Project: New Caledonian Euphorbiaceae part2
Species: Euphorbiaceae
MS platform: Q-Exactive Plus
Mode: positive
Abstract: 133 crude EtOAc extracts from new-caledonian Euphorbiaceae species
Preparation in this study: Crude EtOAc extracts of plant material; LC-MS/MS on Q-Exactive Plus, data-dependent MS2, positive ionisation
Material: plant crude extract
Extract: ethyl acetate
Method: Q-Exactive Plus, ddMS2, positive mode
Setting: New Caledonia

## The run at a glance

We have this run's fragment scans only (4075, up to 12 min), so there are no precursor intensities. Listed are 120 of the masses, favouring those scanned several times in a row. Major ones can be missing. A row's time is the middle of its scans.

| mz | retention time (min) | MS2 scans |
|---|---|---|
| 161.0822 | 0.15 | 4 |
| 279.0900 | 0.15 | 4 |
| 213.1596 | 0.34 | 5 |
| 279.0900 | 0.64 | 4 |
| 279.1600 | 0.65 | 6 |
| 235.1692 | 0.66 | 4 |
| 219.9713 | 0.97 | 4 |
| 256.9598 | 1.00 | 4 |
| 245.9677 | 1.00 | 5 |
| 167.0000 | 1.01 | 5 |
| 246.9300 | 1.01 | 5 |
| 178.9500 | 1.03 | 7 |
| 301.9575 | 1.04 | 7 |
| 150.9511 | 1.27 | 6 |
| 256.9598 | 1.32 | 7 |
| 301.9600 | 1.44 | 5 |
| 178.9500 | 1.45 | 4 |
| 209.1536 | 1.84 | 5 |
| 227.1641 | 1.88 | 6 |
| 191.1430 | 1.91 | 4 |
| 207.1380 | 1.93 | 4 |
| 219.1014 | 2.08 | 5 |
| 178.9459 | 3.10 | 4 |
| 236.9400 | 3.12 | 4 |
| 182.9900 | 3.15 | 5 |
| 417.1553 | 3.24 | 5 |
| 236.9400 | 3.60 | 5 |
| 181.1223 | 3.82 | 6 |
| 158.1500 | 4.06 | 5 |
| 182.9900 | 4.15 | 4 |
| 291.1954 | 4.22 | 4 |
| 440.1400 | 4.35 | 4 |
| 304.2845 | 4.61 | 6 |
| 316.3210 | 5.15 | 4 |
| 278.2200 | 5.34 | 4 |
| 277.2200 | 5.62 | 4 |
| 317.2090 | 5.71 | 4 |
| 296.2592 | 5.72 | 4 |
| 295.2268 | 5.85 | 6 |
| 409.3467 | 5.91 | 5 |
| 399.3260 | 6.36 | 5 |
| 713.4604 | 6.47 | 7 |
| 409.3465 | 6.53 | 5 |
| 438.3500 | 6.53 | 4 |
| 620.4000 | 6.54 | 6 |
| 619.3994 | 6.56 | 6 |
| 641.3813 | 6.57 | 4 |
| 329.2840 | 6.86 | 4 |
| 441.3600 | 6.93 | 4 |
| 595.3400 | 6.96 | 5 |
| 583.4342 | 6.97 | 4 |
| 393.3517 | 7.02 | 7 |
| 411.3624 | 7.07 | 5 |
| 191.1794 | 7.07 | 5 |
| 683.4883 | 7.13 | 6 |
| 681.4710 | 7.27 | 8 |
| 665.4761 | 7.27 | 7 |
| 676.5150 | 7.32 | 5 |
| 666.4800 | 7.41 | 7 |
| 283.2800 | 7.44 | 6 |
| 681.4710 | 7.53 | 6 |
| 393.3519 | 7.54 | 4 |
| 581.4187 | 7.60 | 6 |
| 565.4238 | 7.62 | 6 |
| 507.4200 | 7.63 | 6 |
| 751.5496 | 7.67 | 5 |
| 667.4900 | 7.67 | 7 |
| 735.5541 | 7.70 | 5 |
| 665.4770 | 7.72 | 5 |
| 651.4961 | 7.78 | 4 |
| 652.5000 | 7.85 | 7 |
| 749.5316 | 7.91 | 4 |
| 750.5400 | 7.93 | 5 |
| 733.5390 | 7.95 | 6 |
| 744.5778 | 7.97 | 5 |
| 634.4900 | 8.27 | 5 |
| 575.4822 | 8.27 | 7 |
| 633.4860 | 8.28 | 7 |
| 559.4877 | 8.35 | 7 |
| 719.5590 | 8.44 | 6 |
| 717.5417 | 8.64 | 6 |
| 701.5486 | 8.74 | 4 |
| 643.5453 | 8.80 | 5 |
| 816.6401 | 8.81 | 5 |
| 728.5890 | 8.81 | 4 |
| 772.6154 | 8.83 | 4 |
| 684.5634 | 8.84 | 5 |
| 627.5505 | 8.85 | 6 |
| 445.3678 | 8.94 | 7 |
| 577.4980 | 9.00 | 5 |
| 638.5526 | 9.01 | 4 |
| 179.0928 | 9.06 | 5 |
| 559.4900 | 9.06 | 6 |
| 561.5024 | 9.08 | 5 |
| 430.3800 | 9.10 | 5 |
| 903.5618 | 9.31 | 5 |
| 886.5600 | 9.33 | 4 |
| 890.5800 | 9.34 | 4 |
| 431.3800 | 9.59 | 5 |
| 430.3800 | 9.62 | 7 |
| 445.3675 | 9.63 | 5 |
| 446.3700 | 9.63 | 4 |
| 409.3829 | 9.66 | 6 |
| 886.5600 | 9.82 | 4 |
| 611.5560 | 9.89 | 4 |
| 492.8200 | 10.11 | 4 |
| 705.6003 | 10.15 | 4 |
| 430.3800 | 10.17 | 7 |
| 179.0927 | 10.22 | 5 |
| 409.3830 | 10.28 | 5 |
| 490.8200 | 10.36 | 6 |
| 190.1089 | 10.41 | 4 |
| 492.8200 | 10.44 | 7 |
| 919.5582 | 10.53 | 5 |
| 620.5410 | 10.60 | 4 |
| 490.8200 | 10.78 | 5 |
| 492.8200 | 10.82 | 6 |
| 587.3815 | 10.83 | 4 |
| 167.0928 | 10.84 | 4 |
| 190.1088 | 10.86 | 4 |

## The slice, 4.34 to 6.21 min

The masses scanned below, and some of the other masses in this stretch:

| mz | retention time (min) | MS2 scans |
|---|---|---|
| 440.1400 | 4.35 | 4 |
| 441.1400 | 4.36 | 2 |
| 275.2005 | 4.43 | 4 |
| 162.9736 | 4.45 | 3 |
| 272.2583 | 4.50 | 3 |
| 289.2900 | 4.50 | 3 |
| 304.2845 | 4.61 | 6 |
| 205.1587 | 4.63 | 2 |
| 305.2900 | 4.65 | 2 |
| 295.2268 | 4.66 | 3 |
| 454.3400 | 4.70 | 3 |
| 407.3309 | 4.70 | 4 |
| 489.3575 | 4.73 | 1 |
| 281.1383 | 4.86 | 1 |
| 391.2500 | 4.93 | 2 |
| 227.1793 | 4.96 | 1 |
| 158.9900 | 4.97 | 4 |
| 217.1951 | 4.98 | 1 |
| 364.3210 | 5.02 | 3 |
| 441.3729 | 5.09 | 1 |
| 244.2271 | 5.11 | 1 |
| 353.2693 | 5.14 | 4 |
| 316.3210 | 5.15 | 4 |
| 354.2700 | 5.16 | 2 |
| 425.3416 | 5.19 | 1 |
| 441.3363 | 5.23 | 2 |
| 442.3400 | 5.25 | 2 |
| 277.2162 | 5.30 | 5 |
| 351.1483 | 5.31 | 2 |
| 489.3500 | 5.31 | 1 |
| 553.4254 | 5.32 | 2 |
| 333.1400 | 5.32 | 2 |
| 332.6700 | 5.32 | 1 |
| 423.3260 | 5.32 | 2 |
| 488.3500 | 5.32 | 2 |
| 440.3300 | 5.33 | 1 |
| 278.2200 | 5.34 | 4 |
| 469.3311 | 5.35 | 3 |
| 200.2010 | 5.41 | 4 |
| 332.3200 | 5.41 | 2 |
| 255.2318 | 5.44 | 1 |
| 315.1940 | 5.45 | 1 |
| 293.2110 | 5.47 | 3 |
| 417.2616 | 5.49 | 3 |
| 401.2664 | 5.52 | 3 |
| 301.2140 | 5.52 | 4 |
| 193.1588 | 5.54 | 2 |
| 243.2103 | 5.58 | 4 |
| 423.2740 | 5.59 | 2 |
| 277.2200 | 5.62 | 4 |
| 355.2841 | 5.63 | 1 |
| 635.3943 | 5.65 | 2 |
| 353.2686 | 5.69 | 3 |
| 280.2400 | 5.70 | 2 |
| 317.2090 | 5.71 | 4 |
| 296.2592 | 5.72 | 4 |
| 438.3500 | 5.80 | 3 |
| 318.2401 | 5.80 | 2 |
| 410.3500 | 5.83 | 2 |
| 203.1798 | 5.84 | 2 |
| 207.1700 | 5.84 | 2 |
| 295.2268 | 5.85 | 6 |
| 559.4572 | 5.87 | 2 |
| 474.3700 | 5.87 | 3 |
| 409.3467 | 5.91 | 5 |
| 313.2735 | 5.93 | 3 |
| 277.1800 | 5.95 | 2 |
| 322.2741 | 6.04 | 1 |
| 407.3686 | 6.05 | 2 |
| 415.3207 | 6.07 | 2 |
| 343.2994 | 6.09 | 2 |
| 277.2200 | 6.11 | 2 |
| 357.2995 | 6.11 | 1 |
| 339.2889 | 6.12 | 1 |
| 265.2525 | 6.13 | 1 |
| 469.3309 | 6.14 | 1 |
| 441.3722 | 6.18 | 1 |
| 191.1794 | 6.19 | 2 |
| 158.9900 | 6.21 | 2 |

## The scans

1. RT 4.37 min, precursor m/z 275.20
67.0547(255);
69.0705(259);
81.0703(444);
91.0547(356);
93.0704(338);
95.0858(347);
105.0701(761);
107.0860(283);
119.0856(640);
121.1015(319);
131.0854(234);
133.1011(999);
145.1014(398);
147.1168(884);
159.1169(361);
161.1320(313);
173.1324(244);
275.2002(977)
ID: Lipid FA 18:4;O (C18H28O3, [M+H-H2O]+), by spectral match. Compound class: fatty acid.
Peak assignments:
- m/z 67.0547 C5H7+
- m/z 69.0705 C5H9+
- m/z 81.0703 C6H9+
- m/z 91.0547 C7H7+
- m/z 93.0704 C7H9+
- m/z 95.0858 C7H11+
- m/z 105.0701 C8H9+
- m/z 107.0860 C8H11+
- m/z 119.0856 C9H11+
- m/z 131.0854 C10H11+
- m/z 145.1014 C11H13+
- m/z 147.1168 C11H15+
- m/z 159.1169 C12H15+
- m/z 161.1320 C12H17+
- m/z 173.1324 C13H17+
- m/z 275.2002 C18H27O2+ precursor

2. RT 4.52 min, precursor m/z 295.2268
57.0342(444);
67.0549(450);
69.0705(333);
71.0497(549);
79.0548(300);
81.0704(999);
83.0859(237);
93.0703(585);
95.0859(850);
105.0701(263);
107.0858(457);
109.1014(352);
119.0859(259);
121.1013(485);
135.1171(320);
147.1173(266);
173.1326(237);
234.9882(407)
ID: [M+H]+ of C18H30O3. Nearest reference: FA 18:3;O; the fit is partial. Class: fatty acid.
Peak assignments:
- m/z 57.0342 C3H5O+
- m/z 67.0549 C5H7+
- m/z 69.0705 C5H9+
- m/z 71.0497 C4H7O+
- m/z 79.0548 C6H7+
- m/z 81.0704 C6H9+
- m/z 83.0859 C6H11+
- m/z 93.0703 C7H9+
- m/z 95.0859 C7H11+
- m/z 105.0701 C8H9+
- m/z 107.0858 C8H11+
- m/z 109.1014 C8H13+
- m/z 119.0859 C9H11+
- m/z 147.1173 C11H15+

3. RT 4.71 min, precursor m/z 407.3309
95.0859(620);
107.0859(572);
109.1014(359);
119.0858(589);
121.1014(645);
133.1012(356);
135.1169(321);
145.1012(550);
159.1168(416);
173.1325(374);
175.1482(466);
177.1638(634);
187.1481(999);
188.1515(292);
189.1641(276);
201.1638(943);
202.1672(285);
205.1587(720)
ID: Low-mass fragments fit 173.1325 C13H17+, 159.1168 C12H15+, 145.1012 C11H13+, 119.0858 C9H11+, 109.1014 C8H13+, 107.0859 C8H11+, 95.0859 C7H11+.

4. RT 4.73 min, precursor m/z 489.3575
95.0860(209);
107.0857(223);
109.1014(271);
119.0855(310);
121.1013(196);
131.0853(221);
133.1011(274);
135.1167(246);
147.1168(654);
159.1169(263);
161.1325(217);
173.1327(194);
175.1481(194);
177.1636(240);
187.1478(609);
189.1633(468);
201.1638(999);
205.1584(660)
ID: Formula C30H48O5, ion [M+H]+. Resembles euscaphic acid (OC1(C)C(C)CCC2(C(=O)O)CCC3(C)C(=CCC4C5(C)CC(O)C(O)C(C)(C)C5CCC43C)C21) but not peak for peak; possibly an isomer. Could also be arjunic acid (CC1(C)CCC2(C(=O)O)CCC3(C)C(=CCC4C5(C)CC(O)C(O)C(C)(C)C5CCC43C)C2C1O). Belongs to Prenol lipids.
Peak assignments:
- m/z 107.0857 C8H11+
- m/z 109.1014 C8H13+
- m/z 119.0855 C9H11+
- m/z 131.0853 C10H11+
- m/z 147.1168 C11H15+
- m/z 159.1169 C12H15+
- m/z 161.1325 C12H17+
- m/z 173.1327 C13H17+
- m/z 175.1481 C13H19+
- m/z 177.1636 C13H21+
- m/z 187.1478 C14H19+
- m/z 189.1633 C14H21+
- m/z 201.1638 C15H21+
- m/z 205.1584 C14H21O+

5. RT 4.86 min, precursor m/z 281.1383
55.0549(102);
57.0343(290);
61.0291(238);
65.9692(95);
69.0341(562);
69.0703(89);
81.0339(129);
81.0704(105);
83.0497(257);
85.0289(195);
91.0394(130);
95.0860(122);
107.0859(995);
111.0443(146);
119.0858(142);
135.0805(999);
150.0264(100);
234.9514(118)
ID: Low-mass fragments fit 135.0805 C9H11O+, 119.0858 C9H11+, 111.0443 C6H7O2+, 107.0859 C8H11+, 95.0860 C7H11+, 91.0394 C3H7O3+, 85.0289 C4H5O2+, 83.0497 C5H7O+, 81.0704 C6H9+, 81.0339 C5H5O+, 69.0703 C5H9+, 69.0341 C4H5O+, 61.0291 C2H5O2+, 57.0343 C3H5O+, 55.0549 C4H7+.

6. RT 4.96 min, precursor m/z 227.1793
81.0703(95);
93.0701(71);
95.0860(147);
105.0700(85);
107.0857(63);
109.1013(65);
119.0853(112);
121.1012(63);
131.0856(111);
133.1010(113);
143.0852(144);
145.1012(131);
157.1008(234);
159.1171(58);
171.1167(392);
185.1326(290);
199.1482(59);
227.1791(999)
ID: Low-mass fragments fit 171.1167 C13H15+, 159.1171 C12H15+, 145.1012 C11H13+, 143.0852 C11H11+, 131.0856 C10H11+, 119.0853 C9H11+, 109.1013 C8H13+, 107.0857 C8H11+, 105.0700 C8H9+, 95.0860 C7H11+, 93.0701 C7H9+, 81.0703 C6H9+.

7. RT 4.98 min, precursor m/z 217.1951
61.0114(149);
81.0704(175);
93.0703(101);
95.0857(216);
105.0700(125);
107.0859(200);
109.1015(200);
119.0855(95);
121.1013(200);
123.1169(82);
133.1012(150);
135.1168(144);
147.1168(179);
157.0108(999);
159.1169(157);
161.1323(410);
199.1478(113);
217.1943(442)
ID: Low-mass fragments fit 161.1323 C12H17+, 159.1169 C12H15+, 147.1168 C11H15+, 123.1169 C9H15+, 119.0855 C9H11+, 109.1015 C8H13+, 107.0859 C8H11+, 105.0700 C8H9+, 95.0857 C7H11+, 93.0703 C7H9+, 81.0704 C6H9+.

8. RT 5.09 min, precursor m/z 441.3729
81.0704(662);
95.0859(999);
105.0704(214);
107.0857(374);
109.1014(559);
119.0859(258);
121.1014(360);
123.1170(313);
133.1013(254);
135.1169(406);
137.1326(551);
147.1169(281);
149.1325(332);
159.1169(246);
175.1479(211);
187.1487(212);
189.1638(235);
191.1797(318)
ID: C30H52O4, seen as [M+H-2H2O]+. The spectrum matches Protopanaxatriol, CC(C)=CCCC(C)(O)C1CCC2(C)C1C(O)CC1C3(C)CCC(O)C(C)(C)C3C(O)CC12C (MSI level 2). Belongs to Lipids and lipid-like molecules > Prenol lipids.
Peak assignments:
- m/z 81.0704 C6H9+
- m/z 95.0859 C7H11+
- m/z 105.0704 C8H9+
- m/z 107.0857 C8H11+
- m/z 109.1014 C8H13+
- m/z 119.0859 C9H11+
- m/z 123.1170 C9H15+
- m/z 147.1169 C11H15+
- m/z 149.1325 C11H17+
- m/z 159.1169 C12H15+
- m/z 175.1479 C13H19+
- m/z 187.1487 C14H19+
- m/z 189.1638 C14H21+

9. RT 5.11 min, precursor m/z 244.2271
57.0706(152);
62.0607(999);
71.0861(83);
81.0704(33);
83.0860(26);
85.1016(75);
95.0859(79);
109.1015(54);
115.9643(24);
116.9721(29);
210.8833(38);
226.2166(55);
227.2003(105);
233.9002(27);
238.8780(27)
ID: N-lauroylethanolamine, C14H29NO2, [M+H]+, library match (level 2). SMILES CCCCCCCCCCCC(=O)NCCO Lipid shorthand: NAE 12:0. Branching and double-bond position are not determined by this spectrum. Belongs to Organonitrogen compounds.
Peak assignments:
- m/z 57.0706 C4H9+
- m/z 62.0607 C2H8NO+
- m/z 71.0861 C5H11+
- m/z 81.0704 C6H9+
- m/z 95.0859 C7H11+
- m/z 109.1015 C8H13+
- m/z 226.2166 C14H28NO+ (H2O lost)
- m/z 227.2003 C14H27O2+ (NH3 lost)

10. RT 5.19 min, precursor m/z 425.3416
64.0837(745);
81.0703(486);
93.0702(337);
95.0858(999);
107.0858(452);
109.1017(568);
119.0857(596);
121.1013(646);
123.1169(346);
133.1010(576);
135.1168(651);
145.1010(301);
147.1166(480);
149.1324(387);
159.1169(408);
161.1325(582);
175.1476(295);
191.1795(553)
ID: Low-mass fragments fit 161.1325 C12H17+, 159.1169 C12H15+, 149.1324 C11H17+, 147.1166 C11H15+, 145.1010 C11H13+, 123.1169 C9H15+, 119.0857 C9H11+, 109.1017 C8H13+, 107.0858 C8H11+, 95.0858 C7H11+, 93.0702 C7H9+, 81.0703 C6H9+.

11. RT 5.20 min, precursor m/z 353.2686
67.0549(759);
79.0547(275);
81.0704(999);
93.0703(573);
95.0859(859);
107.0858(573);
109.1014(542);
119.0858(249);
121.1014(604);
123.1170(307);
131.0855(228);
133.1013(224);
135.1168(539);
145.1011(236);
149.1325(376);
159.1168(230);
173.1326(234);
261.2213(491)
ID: [M+H]+ of MG 18:3, C21H36O4; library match, given at the level the spectrum supports. Class: monoacylglycerol.
Peak assignments:
- m/z 67.0549 C5H7+
- m/z 79.0547 C6H7+
- m/z 81.0704 C6H9+
- m/z 93.0703 C7H9+
- m/z 95.0859 C7H11+
- m/z 107.0858 C8H11+
- m/z 109.1014 C8H13+
- m/z 119.0858 C9H11+
- m/z 123.1170 C9H15+
- m/z 131.0855 C10H11+
- m/z 145.1011 C11H13+
- m/z 149.1325 C11H17+
- m/z 159.1168 C12H15+
- m/z 173.1326 C13H17+
- m/z 261.2213 C18H29O+ (C3H8O3 lost)

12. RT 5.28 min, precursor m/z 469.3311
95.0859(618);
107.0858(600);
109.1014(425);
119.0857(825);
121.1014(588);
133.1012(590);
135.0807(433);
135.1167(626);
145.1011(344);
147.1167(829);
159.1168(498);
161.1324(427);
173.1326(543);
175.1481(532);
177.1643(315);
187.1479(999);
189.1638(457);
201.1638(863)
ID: C30H44O4, [M+H]+: C12(C)CCC(C)(C(=O)O)CC1=C1CC(=O)C3C4(C)CCC(=O)C(C)(C)C4CCC3(C)C1(C)CC2 or an isomer (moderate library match).
Peak assignments:
- m/z 95.0859 C7H11+
- m/z 107.0858 C8H11+
- m/z 109.1014 C8H13+
- m/z 119.0857 C9H11+
- m/z 135.0807 C9H11O+
- m/z 145.1011 C11H13+
- m/z 147.1167 C11H15+
- m/z 159.1168 C12H15+
- m/z 161.1324 C12H17+
- m/z 173.1326 C13H17+
- m/z 175.1481 C13H19+
- m/z 177.1643 C13H21+
- m/z 187.1479 C14H19+
- m/z 189.1638 C14H21+

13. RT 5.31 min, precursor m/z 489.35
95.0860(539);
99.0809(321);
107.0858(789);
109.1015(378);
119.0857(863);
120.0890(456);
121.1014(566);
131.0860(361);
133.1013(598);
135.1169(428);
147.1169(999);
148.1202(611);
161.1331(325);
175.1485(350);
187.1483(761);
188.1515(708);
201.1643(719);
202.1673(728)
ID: Low-mass fragments fit 161.1331 C12H17+, 147.1169 C11H15+, 131.0860 C10H11+, 119.0857 C9H11+, 109.1015 C8H13+, 107.0858 C8H11+, 99.0809 C6H11O+, 95.0860 C7H11+.

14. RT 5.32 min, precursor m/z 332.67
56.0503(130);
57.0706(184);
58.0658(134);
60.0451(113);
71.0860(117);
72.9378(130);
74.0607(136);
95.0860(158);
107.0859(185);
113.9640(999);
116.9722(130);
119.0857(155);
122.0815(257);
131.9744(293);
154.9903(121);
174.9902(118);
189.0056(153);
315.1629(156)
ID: Low-mass fragments fit 122.0815 C4H12NO3+, 119.0857 C9H11+, 107.0859 C8H11+, 95.0860 C7H11+, 74.0607 C3H8NO+, 71.0860 C5H11+, 60.0451 C2H6NO+, 58.0658 C3H8N+, 57.0706 C4H9+.

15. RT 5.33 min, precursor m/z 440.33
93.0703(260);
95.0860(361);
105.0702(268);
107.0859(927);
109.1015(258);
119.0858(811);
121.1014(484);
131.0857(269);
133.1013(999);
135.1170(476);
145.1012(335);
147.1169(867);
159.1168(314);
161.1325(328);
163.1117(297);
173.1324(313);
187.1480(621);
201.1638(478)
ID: Low-mass fragments fit 173.1324 C13H17+, 161.1325 C12H17+, 159.1168 C12H15+, 147.1169 C11H15+, 145.1012 C11H13+, 131.0857 C10H11+, 119.0858 C9H11+, 109.1015 C8H13+, 107.0859 C8H11+, 105.0702 C8H9+, 95.0860 C7H11+, 93.0703 C7H9+.

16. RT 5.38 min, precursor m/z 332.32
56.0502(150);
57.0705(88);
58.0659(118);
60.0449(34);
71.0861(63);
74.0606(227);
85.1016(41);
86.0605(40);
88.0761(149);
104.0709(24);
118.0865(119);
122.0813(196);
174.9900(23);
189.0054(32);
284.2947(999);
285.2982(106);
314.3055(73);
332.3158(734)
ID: Low-mass fragments fit 122.0813 C4H12NO3+, 118.0865 C5H12NO2+, 88.0761 C4H10NO+, 74.0606 C3H8NO+, 71.0861 C5H11+, 58.0659 C3H8N+, 57.0705 C4H9+, 56.0502 C3H6N+.

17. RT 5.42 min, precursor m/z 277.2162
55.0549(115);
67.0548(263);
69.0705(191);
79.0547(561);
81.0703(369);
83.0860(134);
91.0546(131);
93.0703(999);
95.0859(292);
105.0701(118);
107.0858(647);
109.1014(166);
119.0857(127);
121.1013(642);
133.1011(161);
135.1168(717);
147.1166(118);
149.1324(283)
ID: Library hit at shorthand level: FA 18:3;O | C18H30O3 | [M+H-H2O]+. Class: fatty acid.
Peak assignments:
- m/z 55.0549 C4H7+
- m/z 67.0548 C5H7+
- m/z 69.0705 C5H9+
- m/z 79.0547 C6H7+
- m/z 81.0703 C6H9+
- m/z 83.0860 C6H11+
- m/z 91.0546 C7H7+
- m/z 93.0703 C7H9+
- m/z 95.0859 C7H11+
- m/z 105.0701 C8H9+
- m/z 107.0858 C8H11+
- m/z 109.1014 C8H13+
- m/z 119.0857 C9H11+
- m/z 147.1166 C11H15+
- m/z 149.1324 C11H17+

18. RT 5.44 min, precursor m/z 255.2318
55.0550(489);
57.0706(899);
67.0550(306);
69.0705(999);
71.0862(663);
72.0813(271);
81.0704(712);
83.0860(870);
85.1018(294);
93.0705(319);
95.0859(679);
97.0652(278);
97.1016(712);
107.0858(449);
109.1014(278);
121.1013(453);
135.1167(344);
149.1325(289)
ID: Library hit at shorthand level: FA 16:1 | C16H30O2 | [M+H]+. Compound class: fatty acid.
Peak assignments:
- m/z 55.0550 C4H7+
- m/z 57.0706 C4H9+
- m/z 67.0550 C5H7+
- m/z 69.0705 C5H9+
- m/z 71.0862 C5H11+
- m/z 81.0704 C6H9+
- m/z 83.0860 C6H11+
- m/z 85.1018 C6H13+
- m/z 93.0705 C7H9+
- m/z 95.0859 C7H11+
- m/z 97.0652 C6H9O+
- m/z 97.1016 C7H13+
- m/z 107.0858 C8H11+
- m/z 109.1014 C8H13+

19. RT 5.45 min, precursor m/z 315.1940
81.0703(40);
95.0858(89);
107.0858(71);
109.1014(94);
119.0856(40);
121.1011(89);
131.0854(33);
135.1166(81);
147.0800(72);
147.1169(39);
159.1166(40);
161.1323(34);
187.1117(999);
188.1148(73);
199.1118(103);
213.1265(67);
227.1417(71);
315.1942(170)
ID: [M+H]+ of C20H26O3. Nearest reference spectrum 1,4a-dimethyl-9-oxo-7-propan-2-yl-3,4,10,10a-tetrahydro-2H-phenanthrene-1-carboxylic acid, CC(C)c1ccc2c(c1)C(=O)CC1C(C)(C(=O)O)CCCC21C; the fit is partial, so an isomer is as likely. Class: Prenol lipids.
Peak assignments:
- m/z 81.0703 C6H9+
- m/z 107.0858 C8H11+
- m/z 109.1014 C8H13+
- m/z 131.0854 C10H11+
- m/z 147.0800 C10H11O+
- m/z 147.1169 C11H15+
- m/z 159.1166 C12H15+
- m/z 187.1117 C13H15O+
- m/z 199.1118 C14H15O+
- m/z 315.1942 C20H27O3+ precursor

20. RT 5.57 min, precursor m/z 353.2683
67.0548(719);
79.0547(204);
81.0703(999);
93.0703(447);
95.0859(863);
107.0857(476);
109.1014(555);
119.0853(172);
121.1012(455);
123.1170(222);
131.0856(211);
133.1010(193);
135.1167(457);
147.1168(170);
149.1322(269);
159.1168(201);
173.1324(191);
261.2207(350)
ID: [M+H]+ of MG 18:3, C21H36O4; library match, given at the level the spectrum supports. Class: monoacylglycerol.
Peak assignments:
- m/z 67.0548 C5H7+
- m/z 79.0547 C6H7+
- m/z 81.0703 C6H9+
- m/z 93.0703 C7H9+
- m/z 95.0859 C7H11+
- m/z 107.0857 C8H11+
- m/z 109.1014 C8H13+
- m/z 119.0853 C9H11+
- m/z 123.1170 C9H15+
- m/z 131.0856 C10H11+
- m/z 147.1168 C11H15+
- m/z 149.1322 C11H17+
- m/z 159.1168 C12H15+
- m/z 173.1324 C13H17+
- m/z 261.2207 C18H29O+ (C3H8O3 lost)

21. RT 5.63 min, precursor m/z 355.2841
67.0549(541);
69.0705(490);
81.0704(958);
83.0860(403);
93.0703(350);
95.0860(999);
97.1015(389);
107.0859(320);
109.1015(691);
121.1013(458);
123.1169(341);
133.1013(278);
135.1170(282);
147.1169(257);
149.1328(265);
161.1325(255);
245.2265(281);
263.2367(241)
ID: Level 3: C21H38O4 | [M+H]+ | MG 18:2 or isomer. Class: monoacylglycerol.
Peak assignments:
- m/z 81.0704 C6H9+
- m/z 83.0860 C6H11+
- m/z 93.0703 C7H9+
- m/z 95.0860 C7H11+
- m/z 97.1015 C7H13+
- m/z 107.0859 C8H11+
- m/z 109.1015 C8H13+
- m/z 123.1169 C9H15+
- m/z 147.1169 C11H15+
- m/z 149.1328 C11H17+
- m/z 161.1325 C12H17+
- m/z 245.2265 C18H29+
- m/z 263.2367 C18H31O+ (C3H8O3 lost)

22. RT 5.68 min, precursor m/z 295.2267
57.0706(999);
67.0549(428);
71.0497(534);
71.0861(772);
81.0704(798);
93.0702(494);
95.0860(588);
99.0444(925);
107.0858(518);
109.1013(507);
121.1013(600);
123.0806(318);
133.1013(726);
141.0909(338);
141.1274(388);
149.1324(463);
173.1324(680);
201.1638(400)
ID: [M+H]+ of C18H30O3. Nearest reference: FA 18:3;O; the fit is partial. Belongs to fatty acid.
Peak assignments:
- m/z 57.0706 C4H9+
- m/z 67.0549 C5H7+
- m/z 71.0497 C4H7O+
- m/z 71.0861 C5H11+
- m/z 81.0704 C6H9+
- m/z 93.0702 C7H9+
- m/z 95.0860 C7H11+
- m/z 107.0858 C8H11+
- m/z 109.1013 C8H13+
- m/z 123.0806 C8H11O+
- m/z 149.1324 C11H17+

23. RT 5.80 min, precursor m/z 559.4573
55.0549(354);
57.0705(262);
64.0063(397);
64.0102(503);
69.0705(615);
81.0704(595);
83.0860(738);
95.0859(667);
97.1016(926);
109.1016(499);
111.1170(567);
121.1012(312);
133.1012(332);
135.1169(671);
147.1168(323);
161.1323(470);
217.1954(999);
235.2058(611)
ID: Low-mass fragments fit 161.1323 C12H17+, 147.1168 C11H15+, 111.1170 C8H15+, 109.1016 C8H13+, 97.1016 C7H13+, 95.0859 C7H11+, 83.0860 C6H11+, 81.0704 C6H9+, 69.0705 C5H9+, 57.0705 C4H9+, 55.0549 C4H7+.

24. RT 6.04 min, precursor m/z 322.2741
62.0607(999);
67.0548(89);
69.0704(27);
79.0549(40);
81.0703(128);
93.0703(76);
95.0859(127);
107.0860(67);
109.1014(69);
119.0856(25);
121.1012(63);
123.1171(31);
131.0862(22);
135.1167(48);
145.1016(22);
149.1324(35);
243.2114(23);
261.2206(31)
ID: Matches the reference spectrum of NAE 18:3: C20H35NO2, ion [M+H]+. (N-acylethanolamine).
Peak assignments:
- m/z 62.0607 C2H8NO+
- m/z 67.0548 C5H7+
- m/z 69.0704 C5H9+
- m/z 79.0549 C6H7+
- m/z 81.0703 C6H9+
- m/z 93.0703 C7H9+
- m/z 95.0859 C7H11+
- m/z 107.0860 C8H11+
- m/z 109.1014 C8H13+
- m/z 119.0856 C9H11+
- m/z 123.1171 C9H15+
- m/z 131.0862 C10H11+
- m/z 145.1016 C11H13+
- m/z 149.1324 C11H17+
- m/z 243.2114 C18H27+

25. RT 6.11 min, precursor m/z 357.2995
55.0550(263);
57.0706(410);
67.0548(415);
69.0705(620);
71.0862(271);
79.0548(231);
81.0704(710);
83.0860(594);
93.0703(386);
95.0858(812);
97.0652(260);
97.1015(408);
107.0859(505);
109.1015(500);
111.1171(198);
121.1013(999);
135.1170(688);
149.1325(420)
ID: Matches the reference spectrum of MG 18:1: C21H40O4, ion [M+H]+. Belongs to monoacylglycerol.
Peak assignments:
- m/z 55.0550 C4H7+
- m/z 57.0706 C4H9+
- m/z 67.0548 C5H7+
- m/z 69.0705 C5H9+
- m/z 71.0862 C5H11+
- m/z 79.0548 C6H7+
- m/z 81.0704 C6H9+
- m/z 83.0860 C6H11+
- m/z 93.0703 C7H9+
- m/z 95.0858 C7H11+
- m/z 97.0652 C6H9O+
- m/z 97.1015 C7H13+
- m/z 107.0859 C8H11+
- m/z 109.1015 C8H13+
- m/z 111.1171 C8H15+
- m/z 149.1325 C11H17+

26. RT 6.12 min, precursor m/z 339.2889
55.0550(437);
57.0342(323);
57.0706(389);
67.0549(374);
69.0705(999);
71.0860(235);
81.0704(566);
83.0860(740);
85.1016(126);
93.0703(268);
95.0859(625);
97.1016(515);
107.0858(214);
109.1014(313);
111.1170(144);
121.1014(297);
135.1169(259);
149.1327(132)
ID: Comes out with scan 25, and the two masses fit one molecule, C21H40O4, as [M+H]+ there and [M+H-H2O]+ here. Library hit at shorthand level: MG 18:1 | C21H40O4 | [M+H-H2O]+. Belongs to monoacylglycerol.
Peak assignments:
- m/z 55.0550 C4H7+
- m/z 57.0342 C3H5O+
- m/z 57.0706 C4H9+
- m/z 67.0549 C5H7+
- m/z 69.0705 C5H9+
- m/z 71.0860 C5H11+
- m/z 81.0704 C6H9+
- m/z 83.0860 C6H11+
- m/z 85.1016 C6H13+
- m/z 93.0703 C7H9+
- m/z 95.0859 C7H11+
- m/z 97.1016 C7H13+
- m/z 107.0858 C8H11+
- m/z 109.1014 C8H13+
- m/z 111.1170 C8H15+
- m/z 149.1327 C11H17+

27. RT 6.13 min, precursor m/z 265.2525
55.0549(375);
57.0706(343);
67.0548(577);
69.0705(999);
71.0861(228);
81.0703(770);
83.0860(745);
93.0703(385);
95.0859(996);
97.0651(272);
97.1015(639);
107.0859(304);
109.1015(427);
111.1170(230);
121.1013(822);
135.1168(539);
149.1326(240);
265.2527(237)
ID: FA 18:1, C18H34O2, [M+H-H2O]+ (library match). Class: fatty acid.
Peak assignments:
- m/z 55.0549 C4H7+
- m/z 57.0706 C4H9+
- m/z 67.0548 C5H7+
- m/z 69.0705 C5H9+
- m/z 71.0861 C5H11+
- m/z 81.0703 C6H9+
- m/z 83.0860 C6H11+
- m/z 93.0703 C7H9+
- m/z 95.0859 C7H11+
- m/z 97.0651 C6H9O+
- m/z 97.1015 C7H13+
- m/z 107.0859 C8H11+
- m/z 109.1015 C8H13+
- m/z 111.1170 C8H15+
- m/z 149.1326 C11H17+
- m/z 265.2527 C18H33O+ precursor

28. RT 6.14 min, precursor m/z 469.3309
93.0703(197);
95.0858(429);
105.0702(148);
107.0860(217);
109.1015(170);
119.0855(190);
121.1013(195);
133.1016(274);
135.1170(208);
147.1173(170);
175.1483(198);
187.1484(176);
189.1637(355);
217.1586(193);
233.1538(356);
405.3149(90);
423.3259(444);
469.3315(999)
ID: Level 3: C30H44O4 | [M+H]+ | CC1(C(=O)O)CCC2(C)CCC3(C)C(=C2C1)CC(=O)C1C2(C)CCC(=O)C(C)(C)C2CCC13C or isomer.
Peak assignments:
- m/z 93.0703 C7H9+
- m/z 95.0858 C7H11+
- m/z 105.0702 C8H9+
- m/z 107.0860 C8H11+
- m/z 109.1015 C8H13+
- m/z 119.0855 C9H11+
- m/z 147.1173 C11H15+
- m/z 175.1483 C13H19+
- m/z 187.1484 C14H19+
- m/z 189.1637 C14H21+
- m/z 217.1586 C15H21O+
- m/z 423.3259 C29H43O2+ (CH2O2 lost)
- m/z 469.3315 C30H45O4+ precursor

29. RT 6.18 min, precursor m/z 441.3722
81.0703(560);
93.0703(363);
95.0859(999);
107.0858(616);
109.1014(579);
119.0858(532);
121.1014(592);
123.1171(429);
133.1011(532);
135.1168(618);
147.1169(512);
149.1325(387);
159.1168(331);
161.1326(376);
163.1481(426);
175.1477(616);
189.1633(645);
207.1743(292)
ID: Level 2: 22-Hydoxy-2-hopen-1-one | C30H48O2 | [M+H]+ | CC(C)(O)C1CCC2(C)C1CCC1(C)C2CCC2C3(C)C(=O)C=CC(C)(C)C3CCC21C.
Peak assignments:
- m/z 81.0703 C6H9+
- m/z 93.0703 C7H9+
- m/z 95.0859 C7H11+
- m/z 107.0858 C8H11+
- m/z 109.1014 C8H13+
- m/z 119.0858 C9H11+
- m/z 123.1171 C9H15+
- m/z 147.1169 C11H15+
- m/z 149.1325 C11H17+
- m/z 159.1168 C12H15+
- m/z 161.1326 C12H17+
- m/z 163.1481 C12H19+
- m/z 175.1477 C13H19+
- m/z 189.1633 C14H21+

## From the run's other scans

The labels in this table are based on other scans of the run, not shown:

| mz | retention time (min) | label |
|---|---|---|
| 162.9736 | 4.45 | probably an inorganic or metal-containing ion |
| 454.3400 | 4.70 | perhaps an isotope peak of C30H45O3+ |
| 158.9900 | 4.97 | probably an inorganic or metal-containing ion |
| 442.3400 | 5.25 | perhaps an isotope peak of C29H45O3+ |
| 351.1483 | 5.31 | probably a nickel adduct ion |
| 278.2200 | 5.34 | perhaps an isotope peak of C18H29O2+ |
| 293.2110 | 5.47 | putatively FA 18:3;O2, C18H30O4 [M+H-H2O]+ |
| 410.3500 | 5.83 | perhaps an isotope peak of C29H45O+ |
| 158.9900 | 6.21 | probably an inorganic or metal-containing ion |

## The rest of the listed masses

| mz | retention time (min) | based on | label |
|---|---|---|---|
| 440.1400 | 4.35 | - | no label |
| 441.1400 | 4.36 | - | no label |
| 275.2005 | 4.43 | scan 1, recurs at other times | putatively FA 18:4;O, C18H28O3 [M+H-H2O]+ (perhaps background, or a peak's tail) |
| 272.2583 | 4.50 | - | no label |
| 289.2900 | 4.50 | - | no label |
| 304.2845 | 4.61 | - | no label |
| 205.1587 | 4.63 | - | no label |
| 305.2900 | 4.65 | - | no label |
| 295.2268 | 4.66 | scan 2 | tentatively FA 18:3;O or an isomer, C18H30O3 [M+H]+ |
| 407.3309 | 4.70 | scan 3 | no label |
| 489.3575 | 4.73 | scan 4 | tentatively euscaphic acid or an isomer, C30H48O5 [M+H]+ |
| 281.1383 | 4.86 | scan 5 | no label |
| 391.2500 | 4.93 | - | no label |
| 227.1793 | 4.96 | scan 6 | no label |
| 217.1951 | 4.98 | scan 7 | no label |
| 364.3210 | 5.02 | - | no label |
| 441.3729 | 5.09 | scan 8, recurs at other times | putatively Protopanaxatriol, C30H52O4 [M+H-2H2O]+ (perhaps background, or a peak's tail) |
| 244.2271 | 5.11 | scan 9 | putatively N-lauroylethanolamine or an isomer, C14H29NO2 [M+H]+ |
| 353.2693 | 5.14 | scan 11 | putatively MG 18:3, C21H36O4 [M+H]+ |
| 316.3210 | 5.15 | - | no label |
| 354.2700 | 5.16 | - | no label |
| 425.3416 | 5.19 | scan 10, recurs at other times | no label (perhaps background, or a peak's tail) |
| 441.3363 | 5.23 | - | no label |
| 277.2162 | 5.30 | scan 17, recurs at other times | putatively FA 18:3;O, C18H30O3 [M+H-H2O]+ (perhaps background, or a peak's tail) |
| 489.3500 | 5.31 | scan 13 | no label |
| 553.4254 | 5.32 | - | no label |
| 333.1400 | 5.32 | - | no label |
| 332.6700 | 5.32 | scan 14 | no label |
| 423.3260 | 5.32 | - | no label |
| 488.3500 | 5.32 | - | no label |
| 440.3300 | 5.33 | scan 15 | no label |
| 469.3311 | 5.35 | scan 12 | tentatively CC1(C(=O)O)CCC2(C)CCC3(C)C(=C2C1)CC(=O)C1C2(C)CCC(=O)C(C)(C)C2CCC13C or an isomer, C30H44O4 [M+H]+ |
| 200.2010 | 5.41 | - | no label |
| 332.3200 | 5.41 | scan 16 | no label |
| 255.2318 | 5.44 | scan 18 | putatively FA 16:1, C16H30O2 [M+H]+ |
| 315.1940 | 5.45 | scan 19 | tentatively 1,4a-dimethyl-9-oxo-7-propan-2-yl-3,4,10,10a-tetrahydro-2H-phenanthrene-1-carboxylic acid or an isomer, C20H26O3 [M+H]+ |
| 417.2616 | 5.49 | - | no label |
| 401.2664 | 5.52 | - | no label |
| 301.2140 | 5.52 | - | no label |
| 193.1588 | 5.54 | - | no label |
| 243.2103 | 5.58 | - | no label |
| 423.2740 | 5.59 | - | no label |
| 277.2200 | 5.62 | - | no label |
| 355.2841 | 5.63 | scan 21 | tentatively MG 18:2 or an isomer, C21H38O4 [M+H]+ |
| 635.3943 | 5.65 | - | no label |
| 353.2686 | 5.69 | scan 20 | putatively MG 18:3, C21H36O4 [M+H]+ |
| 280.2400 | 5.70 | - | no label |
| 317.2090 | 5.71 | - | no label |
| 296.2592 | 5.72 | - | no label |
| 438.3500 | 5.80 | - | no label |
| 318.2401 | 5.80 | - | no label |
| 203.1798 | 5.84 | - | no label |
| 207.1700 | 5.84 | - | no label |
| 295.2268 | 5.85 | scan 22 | tentatively FA 18:3;O or an isomer, C18H30O3 [M+H]+ |
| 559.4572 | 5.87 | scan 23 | no label |
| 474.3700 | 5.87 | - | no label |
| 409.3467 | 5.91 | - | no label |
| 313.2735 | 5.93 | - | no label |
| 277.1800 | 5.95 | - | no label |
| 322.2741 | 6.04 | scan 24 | putatively NAE 18:3, C20H35NO2 [M+H]+ |
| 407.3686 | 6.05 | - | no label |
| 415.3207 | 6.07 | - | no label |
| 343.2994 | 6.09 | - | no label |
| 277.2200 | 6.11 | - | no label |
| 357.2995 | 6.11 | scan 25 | putatively MG 18:1, C21H40O4 [M+H]+ |
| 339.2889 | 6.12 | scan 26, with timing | probably [M+H-H2O]+ of the molecule that gives 357.2995 (putatively MG 18:1) |
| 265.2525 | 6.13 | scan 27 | putatively FA 18:1, C18H34O2 [M+H-H2O]+ |
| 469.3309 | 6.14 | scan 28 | tentatively CC1(C(=O)O)CCC2(C)CCC3(C)C(=C2C1)CC(=O)C1C2(C)CCC(=O)C(C)(C)C2CCC13C or an isomer, C30H44O4 [M+H]+ |
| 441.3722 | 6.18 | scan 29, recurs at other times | putatively 22-Hydoxy-2-hopen-1-one, C30H48O2 [M+H]+ (perhaps background, or a peak's tail) |
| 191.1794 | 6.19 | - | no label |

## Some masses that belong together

- At 6.11 min, 2 masses probably come from one molecule, putatively MG 18:1 (C21H40O4): 357.2995 [M+H]+ and 339.2889 [M+H-H2O]+.